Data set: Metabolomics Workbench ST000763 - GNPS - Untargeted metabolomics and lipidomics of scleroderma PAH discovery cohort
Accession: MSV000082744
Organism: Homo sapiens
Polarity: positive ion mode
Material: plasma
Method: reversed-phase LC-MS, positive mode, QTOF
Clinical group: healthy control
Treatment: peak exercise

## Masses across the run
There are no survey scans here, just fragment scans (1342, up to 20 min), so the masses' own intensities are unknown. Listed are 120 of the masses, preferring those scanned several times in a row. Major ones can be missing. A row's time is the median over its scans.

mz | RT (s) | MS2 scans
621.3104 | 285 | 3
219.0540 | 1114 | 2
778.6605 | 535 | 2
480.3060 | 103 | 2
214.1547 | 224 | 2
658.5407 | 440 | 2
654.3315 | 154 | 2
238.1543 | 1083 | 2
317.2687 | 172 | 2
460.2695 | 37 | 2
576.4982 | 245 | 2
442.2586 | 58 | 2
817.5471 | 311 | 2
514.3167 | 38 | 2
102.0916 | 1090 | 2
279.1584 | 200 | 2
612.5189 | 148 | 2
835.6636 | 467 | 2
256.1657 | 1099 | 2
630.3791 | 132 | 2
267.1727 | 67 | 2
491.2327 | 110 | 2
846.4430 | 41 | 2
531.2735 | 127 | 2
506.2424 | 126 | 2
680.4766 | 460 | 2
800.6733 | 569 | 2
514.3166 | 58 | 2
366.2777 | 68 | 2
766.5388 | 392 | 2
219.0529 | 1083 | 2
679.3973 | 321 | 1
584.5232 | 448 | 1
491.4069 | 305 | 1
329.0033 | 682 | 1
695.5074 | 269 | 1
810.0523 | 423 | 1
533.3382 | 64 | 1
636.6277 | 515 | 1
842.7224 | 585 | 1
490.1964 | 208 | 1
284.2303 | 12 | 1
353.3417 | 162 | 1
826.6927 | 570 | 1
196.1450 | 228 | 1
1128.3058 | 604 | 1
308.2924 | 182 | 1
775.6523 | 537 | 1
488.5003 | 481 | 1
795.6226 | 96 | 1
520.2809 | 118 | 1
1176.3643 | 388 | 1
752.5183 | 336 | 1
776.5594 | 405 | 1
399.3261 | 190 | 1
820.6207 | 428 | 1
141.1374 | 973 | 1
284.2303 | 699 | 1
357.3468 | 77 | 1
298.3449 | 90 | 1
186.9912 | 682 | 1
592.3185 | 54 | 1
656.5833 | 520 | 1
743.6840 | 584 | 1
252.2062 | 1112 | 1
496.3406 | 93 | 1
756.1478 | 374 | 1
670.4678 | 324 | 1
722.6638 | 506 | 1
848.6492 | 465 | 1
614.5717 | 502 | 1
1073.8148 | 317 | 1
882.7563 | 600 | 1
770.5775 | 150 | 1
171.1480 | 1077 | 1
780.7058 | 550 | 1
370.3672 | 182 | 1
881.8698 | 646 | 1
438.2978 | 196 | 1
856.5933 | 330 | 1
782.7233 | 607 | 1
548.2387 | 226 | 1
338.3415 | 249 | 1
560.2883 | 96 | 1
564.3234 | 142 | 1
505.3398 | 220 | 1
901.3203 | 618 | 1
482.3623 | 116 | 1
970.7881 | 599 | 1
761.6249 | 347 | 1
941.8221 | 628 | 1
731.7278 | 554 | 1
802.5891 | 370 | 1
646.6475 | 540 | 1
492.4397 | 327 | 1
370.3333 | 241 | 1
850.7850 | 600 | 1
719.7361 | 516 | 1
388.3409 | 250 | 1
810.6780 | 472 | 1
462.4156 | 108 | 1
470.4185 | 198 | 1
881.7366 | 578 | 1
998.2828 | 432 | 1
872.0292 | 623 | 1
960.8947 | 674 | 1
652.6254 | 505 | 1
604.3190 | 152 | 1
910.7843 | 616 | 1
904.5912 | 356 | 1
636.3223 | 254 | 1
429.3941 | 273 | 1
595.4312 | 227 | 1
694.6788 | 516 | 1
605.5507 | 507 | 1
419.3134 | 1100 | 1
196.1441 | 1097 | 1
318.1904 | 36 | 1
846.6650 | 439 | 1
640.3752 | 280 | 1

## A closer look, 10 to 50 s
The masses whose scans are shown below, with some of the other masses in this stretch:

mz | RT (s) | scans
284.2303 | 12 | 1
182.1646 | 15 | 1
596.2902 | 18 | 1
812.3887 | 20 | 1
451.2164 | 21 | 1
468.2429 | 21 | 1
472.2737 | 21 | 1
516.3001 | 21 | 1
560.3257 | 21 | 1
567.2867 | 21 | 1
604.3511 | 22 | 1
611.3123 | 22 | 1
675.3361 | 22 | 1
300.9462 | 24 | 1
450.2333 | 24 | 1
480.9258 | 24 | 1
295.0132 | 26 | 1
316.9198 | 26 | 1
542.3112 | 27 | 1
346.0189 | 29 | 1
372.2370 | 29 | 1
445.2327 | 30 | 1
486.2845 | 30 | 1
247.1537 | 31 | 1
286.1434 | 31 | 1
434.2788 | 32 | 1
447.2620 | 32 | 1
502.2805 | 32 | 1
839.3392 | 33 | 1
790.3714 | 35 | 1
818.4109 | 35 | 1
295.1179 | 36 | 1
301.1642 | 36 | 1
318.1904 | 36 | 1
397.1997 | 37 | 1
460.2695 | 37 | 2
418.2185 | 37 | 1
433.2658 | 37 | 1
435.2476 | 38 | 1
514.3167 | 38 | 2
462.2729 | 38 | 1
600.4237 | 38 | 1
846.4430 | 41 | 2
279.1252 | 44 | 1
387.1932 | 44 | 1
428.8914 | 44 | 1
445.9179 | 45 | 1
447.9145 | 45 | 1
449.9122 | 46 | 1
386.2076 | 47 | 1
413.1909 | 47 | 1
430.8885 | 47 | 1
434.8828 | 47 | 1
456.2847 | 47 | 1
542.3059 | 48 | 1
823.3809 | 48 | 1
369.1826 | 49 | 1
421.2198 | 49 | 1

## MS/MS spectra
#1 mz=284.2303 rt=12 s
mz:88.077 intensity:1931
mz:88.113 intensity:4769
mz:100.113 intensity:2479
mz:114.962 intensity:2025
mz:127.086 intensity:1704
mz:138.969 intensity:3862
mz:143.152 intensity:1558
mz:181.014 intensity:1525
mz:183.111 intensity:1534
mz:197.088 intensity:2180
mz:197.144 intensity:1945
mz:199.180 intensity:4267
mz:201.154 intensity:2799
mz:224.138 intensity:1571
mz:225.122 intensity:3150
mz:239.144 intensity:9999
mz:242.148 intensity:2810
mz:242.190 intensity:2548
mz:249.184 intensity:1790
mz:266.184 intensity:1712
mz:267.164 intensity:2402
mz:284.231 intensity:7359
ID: Low-mass fragments fit 100.113 C6H14N+. Formula: undetermined. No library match.

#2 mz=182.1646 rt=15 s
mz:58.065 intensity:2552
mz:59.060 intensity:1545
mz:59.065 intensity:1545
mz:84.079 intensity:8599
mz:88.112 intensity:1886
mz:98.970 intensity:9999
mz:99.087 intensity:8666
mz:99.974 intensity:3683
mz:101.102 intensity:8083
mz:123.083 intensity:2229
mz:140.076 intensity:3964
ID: Low-mass fragments fit 88.112 C5H14N+, 59.060 C2H7N2+, 58.065 C3H8N+. Formula: undetermined. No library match.

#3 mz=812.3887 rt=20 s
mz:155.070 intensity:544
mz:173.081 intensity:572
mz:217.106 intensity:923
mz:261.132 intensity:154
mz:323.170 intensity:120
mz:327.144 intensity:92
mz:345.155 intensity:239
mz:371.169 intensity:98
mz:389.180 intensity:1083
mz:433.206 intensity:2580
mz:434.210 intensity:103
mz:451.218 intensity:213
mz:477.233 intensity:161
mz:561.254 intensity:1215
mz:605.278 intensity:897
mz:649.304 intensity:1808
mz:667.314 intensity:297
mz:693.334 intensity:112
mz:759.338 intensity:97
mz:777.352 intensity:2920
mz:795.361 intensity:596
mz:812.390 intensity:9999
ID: C36H62NO19+; most likely C36H58O19 as [M+NH4]+. No structure assigned.
Peak formulas, by exact mass:
  m/z 812.390 precursor
  m/z 795.361 C36H59O19+ (loss of NH3)
  m/z 777.352 C36H57O18+ (loss of H2O + NH3)
  m/z 667.314 C30H51O16+ (loss of C6H11NO3)
  m/z 649.304 C30H49O15+ (loss of C6H13NO4)
  m/z 605.278 C28H45O14+
  m/z 561.254 C26H41O13+
  m/z 477.233 C22H37O11+
  m/z 451.218 C20H35O11+
  m/z 433.206 C20H33O10+
  m/z 389.180 C18H29O9+
  m/z 345.155 C16H25O8+
  m/z 323.170 C14H27O8+
  m/z 261.132 C12H21O6+
  m/z 217.106 C10H17O5+
  m/z 173.081 C8H13O4+
  m/z 155.070 C8H11O3+
Possible structures for C36H58O19 [M+NH4]+ (probability):
  0.22 O=C(O)CCCCC(=O)OCCOCCOC(=O)CCCCC(=O)OCCOCCOC(=O)CCCCC(=O)OCCOCCOC(=O)CCCCC(=O)O (in silico)
  0.78 something else

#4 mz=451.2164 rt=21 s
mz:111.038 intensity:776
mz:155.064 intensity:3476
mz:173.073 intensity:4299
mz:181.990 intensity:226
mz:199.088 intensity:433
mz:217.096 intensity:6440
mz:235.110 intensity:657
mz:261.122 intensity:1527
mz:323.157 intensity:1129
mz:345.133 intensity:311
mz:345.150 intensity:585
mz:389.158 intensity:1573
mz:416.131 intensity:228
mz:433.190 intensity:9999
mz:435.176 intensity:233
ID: Ion formula probably C20H35O11+. Another ion of the same compound would help confirm this. Some main peaks are unassigned, so the spectrum may be mixed.

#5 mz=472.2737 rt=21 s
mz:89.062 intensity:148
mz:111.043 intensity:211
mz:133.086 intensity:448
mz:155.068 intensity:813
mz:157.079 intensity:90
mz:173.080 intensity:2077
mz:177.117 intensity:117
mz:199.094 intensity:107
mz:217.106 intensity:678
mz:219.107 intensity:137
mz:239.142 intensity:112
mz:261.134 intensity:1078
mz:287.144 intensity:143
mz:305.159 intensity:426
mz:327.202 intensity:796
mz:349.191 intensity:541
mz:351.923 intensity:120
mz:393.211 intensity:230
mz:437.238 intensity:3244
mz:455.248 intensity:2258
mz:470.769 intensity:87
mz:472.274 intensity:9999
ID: Tentatively O=C(O)CCCCC(=O)OCCOCCOCCOCCOCCOCCOCCO or a related isomer (C20H38O11, [M+NH4]+).
Peak formulas, by exact mass:
  m/z 472.274 precursor
  m/z 455.248 C20H39O11+ (loss of NH3)
  m/z 437.238 C20H37O10+ (loss of H2O + NH3)
  m/z 393.211 C18H33O9+
  m/z 327.202 C14H31O8+ (loss of C6H11NO3)
  m/z 217.106 C10H17O5+
  m/z 173.080 C8H13O4+
  m/z 133.086 C6H13O3+
  m/z 111.043 C6H7O2+
Possible structures for C20H38O11 [M+NH4]+ (probability):
  0.42 O=C(O)CCCCC(=O)OCCOCCOCCOCCOCCOCCOCCO
  0.58 something else

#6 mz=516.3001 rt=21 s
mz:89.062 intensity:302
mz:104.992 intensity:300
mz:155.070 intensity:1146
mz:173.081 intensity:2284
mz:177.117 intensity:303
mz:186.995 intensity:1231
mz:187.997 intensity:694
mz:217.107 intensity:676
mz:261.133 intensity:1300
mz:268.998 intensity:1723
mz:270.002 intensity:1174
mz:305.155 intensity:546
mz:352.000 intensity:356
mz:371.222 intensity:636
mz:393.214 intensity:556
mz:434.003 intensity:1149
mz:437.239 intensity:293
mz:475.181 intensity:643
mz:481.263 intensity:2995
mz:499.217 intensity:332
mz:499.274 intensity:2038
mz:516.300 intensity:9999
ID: Losses from the precursor: NH3 to 499.274, H2O + NH3 to 481.263. Formula: undetermined. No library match.

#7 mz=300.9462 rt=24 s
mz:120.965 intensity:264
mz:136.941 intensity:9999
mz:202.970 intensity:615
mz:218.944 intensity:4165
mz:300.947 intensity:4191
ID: Reads as inorganic or metal-containing ion.

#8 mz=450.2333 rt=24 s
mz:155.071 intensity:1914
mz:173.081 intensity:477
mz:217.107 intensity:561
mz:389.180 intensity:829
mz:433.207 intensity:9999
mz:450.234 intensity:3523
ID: Likely 1,4,7,14,17,20-hexaoxacyclohexacosane-8,13,21,26-tetrone, O=C1CCCCC(=O)OCCOCCOC(=O)CCCCC(=O)OCCOCCO1 (C20H32O10, [M+NH4]+). Class: Carboxylic acids and derivatives.
Peak formulas, by exact mass:
  m/z 450.234 precursor
  m/z 433.207 C20H33O10+ (loss of NH3)
  m/z 389.180 C18H29O9+ (loss of C2H7NO)
  m/z 217.107 C10H17O5+
  m/z 173.081 C8H13O4+
  m/z 155.071 C8H11O3+
Possible structures for C20H32O10 [M+NH4]+ (probability):
  0.74 1,4,7,14,17,20-hexaoxacyclohexacosane-8,13,21,26-tetrone, O=C1CCCCC(=O)OCCOCCOC(=O)CCCCC(=O)OCCOCCO1
  0.26 something else

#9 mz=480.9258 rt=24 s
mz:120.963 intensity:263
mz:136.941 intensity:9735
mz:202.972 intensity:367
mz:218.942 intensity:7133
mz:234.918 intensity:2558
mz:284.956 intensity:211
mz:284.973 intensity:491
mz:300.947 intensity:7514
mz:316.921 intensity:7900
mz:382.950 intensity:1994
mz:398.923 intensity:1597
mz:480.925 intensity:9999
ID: Reads as inorganic or metal-containing ion.

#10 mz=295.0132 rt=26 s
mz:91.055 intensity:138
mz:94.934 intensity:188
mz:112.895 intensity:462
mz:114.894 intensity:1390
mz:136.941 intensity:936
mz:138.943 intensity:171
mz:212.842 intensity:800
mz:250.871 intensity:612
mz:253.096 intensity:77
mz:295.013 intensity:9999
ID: Reads as inorganic or metal-containing ion.

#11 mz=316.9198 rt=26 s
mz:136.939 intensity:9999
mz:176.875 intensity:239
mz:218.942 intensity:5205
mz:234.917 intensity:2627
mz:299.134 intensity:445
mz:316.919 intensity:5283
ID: Reads as salt cluster ion (C4H9O8PNaK2+).

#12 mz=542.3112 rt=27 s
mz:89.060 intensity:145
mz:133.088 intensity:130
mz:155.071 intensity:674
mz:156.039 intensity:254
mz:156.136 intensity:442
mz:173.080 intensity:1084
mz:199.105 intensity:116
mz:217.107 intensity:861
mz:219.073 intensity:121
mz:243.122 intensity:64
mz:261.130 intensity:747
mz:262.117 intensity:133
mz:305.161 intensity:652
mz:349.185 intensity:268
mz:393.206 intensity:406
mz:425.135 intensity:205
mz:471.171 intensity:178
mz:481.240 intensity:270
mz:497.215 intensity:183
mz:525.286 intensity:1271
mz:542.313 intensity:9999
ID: Losses from the precursor: NH3 to 525.286. Low-mass fragments fit 89.060 C4H9O2+. Formula: undetermined. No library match.

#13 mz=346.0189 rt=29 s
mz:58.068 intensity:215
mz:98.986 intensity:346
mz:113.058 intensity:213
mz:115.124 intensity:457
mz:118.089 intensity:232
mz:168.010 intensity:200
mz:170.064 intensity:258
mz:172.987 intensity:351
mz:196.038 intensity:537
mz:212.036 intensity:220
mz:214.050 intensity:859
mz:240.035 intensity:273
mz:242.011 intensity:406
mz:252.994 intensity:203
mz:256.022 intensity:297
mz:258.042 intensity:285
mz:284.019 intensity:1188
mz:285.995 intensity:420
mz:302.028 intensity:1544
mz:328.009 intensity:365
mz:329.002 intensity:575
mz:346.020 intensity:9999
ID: Reads as metal adduct ion.

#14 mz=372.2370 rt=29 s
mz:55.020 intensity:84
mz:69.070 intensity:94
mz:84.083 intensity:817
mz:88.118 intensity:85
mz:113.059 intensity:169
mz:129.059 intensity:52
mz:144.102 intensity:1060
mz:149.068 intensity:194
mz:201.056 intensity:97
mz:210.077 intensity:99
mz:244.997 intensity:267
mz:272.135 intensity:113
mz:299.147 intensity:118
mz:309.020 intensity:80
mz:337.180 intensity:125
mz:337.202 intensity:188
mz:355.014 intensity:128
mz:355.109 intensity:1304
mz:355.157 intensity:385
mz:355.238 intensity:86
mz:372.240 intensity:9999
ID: Losses from the precursor: H2O + NH3 to 337.202. Low-mass fragments fit 144.102 C7H14NO2+, 69.070 C5H9+. Formula: undetermined. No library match.

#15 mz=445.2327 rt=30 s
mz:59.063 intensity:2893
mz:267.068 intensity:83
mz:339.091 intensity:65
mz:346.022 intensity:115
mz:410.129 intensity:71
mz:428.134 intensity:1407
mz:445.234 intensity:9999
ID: Ion formula C24H33N2O6+; adduct and structure open. Another ion of the same compound would help confirm this.

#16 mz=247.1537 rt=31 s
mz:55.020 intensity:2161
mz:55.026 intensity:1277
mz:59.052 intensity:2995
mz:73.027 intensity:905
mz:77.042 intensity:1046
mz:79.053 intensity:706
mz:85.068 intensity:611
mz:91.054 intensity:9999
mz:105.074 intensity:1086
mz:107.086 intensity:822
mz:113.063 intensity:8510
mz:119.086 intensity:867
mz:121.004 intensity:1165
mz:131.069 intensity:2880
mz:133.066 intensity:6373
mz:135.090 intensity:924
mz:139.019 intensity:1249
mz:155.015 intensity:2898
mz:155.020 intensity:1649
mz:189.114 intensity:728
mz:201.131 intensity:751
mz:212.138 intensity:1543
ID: Ion formula C12H23O5+; adduct and structure open. A better scan would help confirm this.

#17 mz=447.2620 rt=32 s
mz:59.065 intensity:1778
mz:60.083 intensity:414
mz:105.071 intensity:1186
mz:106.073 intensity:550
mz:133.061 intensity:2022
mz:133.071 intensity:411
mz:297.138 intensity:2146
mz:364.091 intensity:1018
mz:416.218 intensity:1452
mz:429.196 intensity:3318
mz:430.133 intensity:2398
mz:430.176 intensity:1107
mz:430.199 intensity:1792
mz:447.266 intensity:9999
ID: Losses from the precursor: CH5N to 416.218. Low-mass fragments fit 105.071 C8H9+. Formula: undetermined. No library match.

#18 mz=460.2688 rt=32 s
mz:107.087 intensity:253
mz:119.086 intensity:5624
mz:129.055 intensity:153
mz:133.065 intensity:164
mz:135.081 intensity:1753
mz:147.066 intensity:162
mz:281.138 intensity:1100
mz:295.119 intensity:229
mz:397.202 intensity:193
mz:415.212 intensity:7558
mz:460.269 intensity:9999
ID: Ion formula probably C26H38NO6+.
Peak formulas, by exact mass:
  m/z 460.269 precursor
  m/z 415.212 C24H31O6+ (loss of C2H7N)
  m/z 281.138 C15H21O5+ (loss of C11H17NO)
  m/z 135.081 C9H11O+
  m/z 119.086 C9H11+

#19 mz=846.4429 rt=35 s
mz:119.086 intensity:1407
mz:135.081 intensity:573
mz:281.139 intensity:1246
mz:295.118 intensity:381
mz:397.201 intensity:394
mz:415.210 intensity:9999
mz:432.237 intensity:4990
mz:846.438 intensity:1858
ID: Low-mass fragments fit 135.081 C9H11O+, 119.086 C9H11+. Formula: undetermined. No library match.

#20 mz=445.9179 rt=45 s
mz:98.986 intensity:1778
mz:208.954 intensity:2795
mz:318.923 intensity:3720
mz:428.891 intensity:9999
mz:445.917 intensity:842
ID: Likely Tris(1,3-dichloro-2-propyl) phosphate, O=P(OC(CCl)CCl)(OC(CCl)CCl)OC(CCl)CCl (C9H15Cl6O4P, [M+NH4]+). Class: Organic phosphoric acids and derivatives.
Peak formulas, by exact mass:
  m/z 445.917 precursor
  m/z 428.891 C9H16Cl6O4P+ (loss of NH3)
  m/z 208.954 C3H8Cl2O4P+
Possible structures for C9H15Cl6O4P [M+NH4]+ (probability):
  0.74 Tris(1,3-dichloro-2-propyl) phosphate, O=P(OC(CCl)CCl)(OC(CCl)CCl)OC(CCl)CCl
  0.07 tris(2,3-dichloropropyl) phosphate, O=P(OCC(Cl)CCl)(OCC(Cl)CCl)OCC(Cl)CCl
  0.19 something else

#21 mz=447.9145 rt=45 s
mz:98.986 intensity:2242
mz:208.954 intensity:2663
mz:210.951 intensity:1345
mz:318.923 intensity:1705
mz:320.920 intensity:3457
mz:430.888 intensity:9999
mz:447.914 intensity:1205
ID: Ion formula probably C9H19Cl6NO4P+. What was isolated is the M+2 isotope of that ion.

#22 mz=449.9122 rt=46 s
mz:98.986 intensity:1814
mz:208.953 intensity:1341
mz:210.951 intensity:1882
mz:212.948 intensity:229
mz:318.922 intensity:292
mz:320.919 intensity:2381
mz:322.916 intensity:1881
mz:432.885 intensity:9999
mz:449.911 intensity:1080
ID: Reads as inorganic or metal-containing ion.

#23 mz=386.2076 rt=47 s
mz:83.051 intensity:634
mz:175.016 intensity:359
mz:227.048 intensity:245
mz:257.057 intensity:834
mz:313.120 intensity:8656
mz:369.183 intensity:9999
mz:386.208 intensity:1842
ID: Ion formula probably C19H33NO5P+.
Peak formulas, by exact mass:
  m/z 386.208 precursor
  m/z 369.183 C19H30O5P+ (loss of NH3)
  m/z 313.120 C15H22O5P+ (loss of C4H11N)
  m/z 257.057 C11H14O5P+ (loss of C8H19N)

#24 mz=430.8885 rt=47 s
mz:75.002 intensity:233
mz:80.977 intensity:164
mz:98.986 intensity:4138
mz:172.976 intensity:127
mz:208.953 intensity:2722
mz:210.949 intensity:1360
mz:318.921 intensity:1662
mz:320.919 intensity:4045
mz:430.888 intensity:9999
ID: Reads as inorganic or metal-containing ion.

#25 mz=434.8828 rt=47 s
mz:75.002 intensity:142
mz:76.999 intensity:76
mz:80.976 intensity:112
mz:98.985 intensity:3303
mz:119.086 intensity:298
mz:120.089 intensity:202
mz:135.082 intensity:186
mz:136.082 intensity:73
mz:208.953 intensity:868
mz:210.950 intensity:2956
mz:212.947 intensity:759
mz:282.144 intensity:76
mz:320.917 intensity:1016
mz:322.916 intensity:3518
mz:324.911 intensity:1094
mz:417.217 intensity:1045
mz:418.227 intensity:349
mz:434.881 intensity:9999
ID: Low-mass fragments fit 135.082 C9H11O+, 119.086 C9H11+. Formula: undetermined. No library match.

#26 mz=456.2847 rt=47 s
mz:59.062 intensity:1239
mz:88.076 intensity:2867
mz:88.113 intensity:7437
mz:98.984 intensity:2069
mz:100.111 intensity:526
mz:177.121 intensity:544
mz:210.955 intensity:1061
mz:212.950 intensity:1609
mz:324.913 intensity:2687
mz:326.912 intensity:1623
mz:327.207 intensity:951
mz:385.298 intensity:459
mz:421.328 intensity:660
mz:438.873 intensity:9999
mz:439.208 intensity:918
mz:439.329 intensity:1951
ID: Low-mass fragments fit 100.111 C6H14N+, 88.113 C5H14N+, 88.076 C4H10NO+. Formula: undetermined. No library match.

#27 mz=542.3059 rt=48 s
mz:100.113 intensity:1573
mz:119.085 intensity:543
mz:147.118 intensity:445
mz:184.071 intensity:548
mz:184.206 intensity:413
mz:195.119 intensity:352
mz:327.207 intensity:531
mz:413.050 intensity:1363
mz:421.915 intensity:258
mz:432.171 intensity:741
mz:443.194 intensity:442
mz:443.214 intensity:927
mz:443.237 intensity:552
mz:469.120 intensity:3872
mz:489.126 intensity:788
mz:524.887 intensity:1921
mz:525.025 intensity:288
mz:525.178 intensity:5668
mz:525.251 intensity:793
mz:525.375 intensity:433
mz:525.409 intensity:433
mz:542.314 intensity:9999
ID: Low-mass fragments fit 119.085 C9H11+, 100.113 C6H14N+. Formula: undetermined. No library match.

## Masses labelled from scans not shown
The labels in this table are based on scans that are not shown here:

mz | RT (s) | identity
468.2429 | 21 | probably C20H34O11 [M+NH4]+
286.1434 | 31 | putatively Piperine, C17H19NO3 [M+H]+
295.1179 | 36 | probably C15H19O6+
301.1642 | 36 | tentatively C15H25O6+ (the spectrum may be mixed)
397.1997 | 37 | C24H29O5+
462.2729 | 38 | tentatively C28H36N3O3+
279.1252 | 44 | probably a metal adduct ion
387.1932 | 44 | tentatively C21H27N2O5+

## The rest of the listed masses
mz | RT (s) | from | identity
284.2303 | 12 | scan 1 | unlabelled
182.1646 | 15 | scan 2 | unlabelled
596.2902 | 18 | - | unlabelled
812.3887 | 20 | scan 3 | probably C36H58O19 [M+NH4]+
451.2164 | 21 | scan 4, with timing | probably [M+H]+ of the molecule that gives 468.2429 (C20H34O11)
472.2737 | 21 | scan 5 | tentatively O=C(O)CCCCC(=O)OCCOCCOCCOCCOCCOCCOCCO or an isomer, C20H38O11 [M+NH4]+, usually a lab contaminant
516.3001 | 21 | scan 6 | unlabelled
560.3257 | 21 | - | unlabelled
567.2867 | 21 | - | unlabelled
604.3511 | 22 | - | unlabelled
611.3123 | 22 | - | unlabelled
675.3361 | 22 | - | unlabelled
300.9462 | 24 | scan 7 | probably an inorganic or metal-containing ion
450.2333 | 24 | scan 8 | likely 1,4,7,14,17,20-hexaoxacyclohexacosane-8,13,21,26-tetrone, C20H32O10 [M+NH4]+, usually a lab contaminant
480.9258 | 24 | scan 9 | probably an inorganic or metal-containing ion
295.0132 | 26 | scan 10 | probably an inorganic or metal-containing ion
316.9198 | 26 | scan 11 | probably a salt cluster ion
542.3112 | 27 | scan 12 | unlabelled
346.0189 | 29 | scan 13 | probably a metal adduct ion
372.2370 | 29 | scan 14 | unlabelled
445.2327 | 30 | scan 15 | probably C24H33N2O6+
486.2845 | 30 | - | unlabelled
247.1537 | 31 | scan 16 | probably C12H23O5+
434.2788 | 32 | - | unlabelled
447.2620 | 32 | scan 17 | unlabelled
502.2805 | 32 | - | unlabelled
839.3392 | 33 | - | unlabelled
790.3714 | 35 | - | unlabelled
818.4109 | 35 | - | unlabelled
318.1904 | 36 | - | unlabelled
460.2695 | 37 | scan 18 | tentatively C26H38NO6+
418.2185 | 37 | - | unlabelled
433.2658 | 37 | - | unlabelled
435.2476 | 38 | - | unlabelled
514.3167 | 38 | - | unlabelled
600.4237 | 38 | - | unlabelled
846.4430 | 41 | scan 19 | unlabelled
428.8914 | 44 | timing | probably [M+H]+ of the molecule that gives 445.9179 (likely Tris(1,3-dichloro-2-propyl) phosphate), usually a lab contaminant
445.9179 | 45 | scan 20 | likely Tris(1,3-dichloro-2-propyl) phosphate, C9H15Cl6O4P [M+NH4]+, usually a lab contaminant
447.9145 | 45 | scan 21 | perhaps an isotope peak of C9H19Cl6NO4P+
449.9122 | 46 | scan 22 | probably an inorganic or metal-containing ion
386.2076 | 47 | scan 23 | tentatively C19H33NO5P+
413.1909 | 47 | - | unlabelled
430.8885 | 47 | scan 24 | probably an inorganic or metal-containing ion
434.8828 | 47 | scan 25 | unlabelled
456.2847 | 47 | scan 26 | unlabelled
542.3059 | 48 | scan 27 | unlabelled
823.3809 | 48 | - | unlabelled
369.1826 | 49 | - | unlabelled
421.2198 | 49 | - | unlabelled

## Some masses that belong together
- At 21 s, 2 masses probably come from one molecule, C20H34O11: 468.2429 [M+NH4]+ and 451.2164 [M+H]+.
- At 45 s, 2 masses probably come from one molecule, likely Tris(1,3-dichloro-2-propyl) phosphate (C9H15Cl6O4P), usually a lab contaminant: 445.9179 [M+NH4]+ and 428.8914 [M+H]+.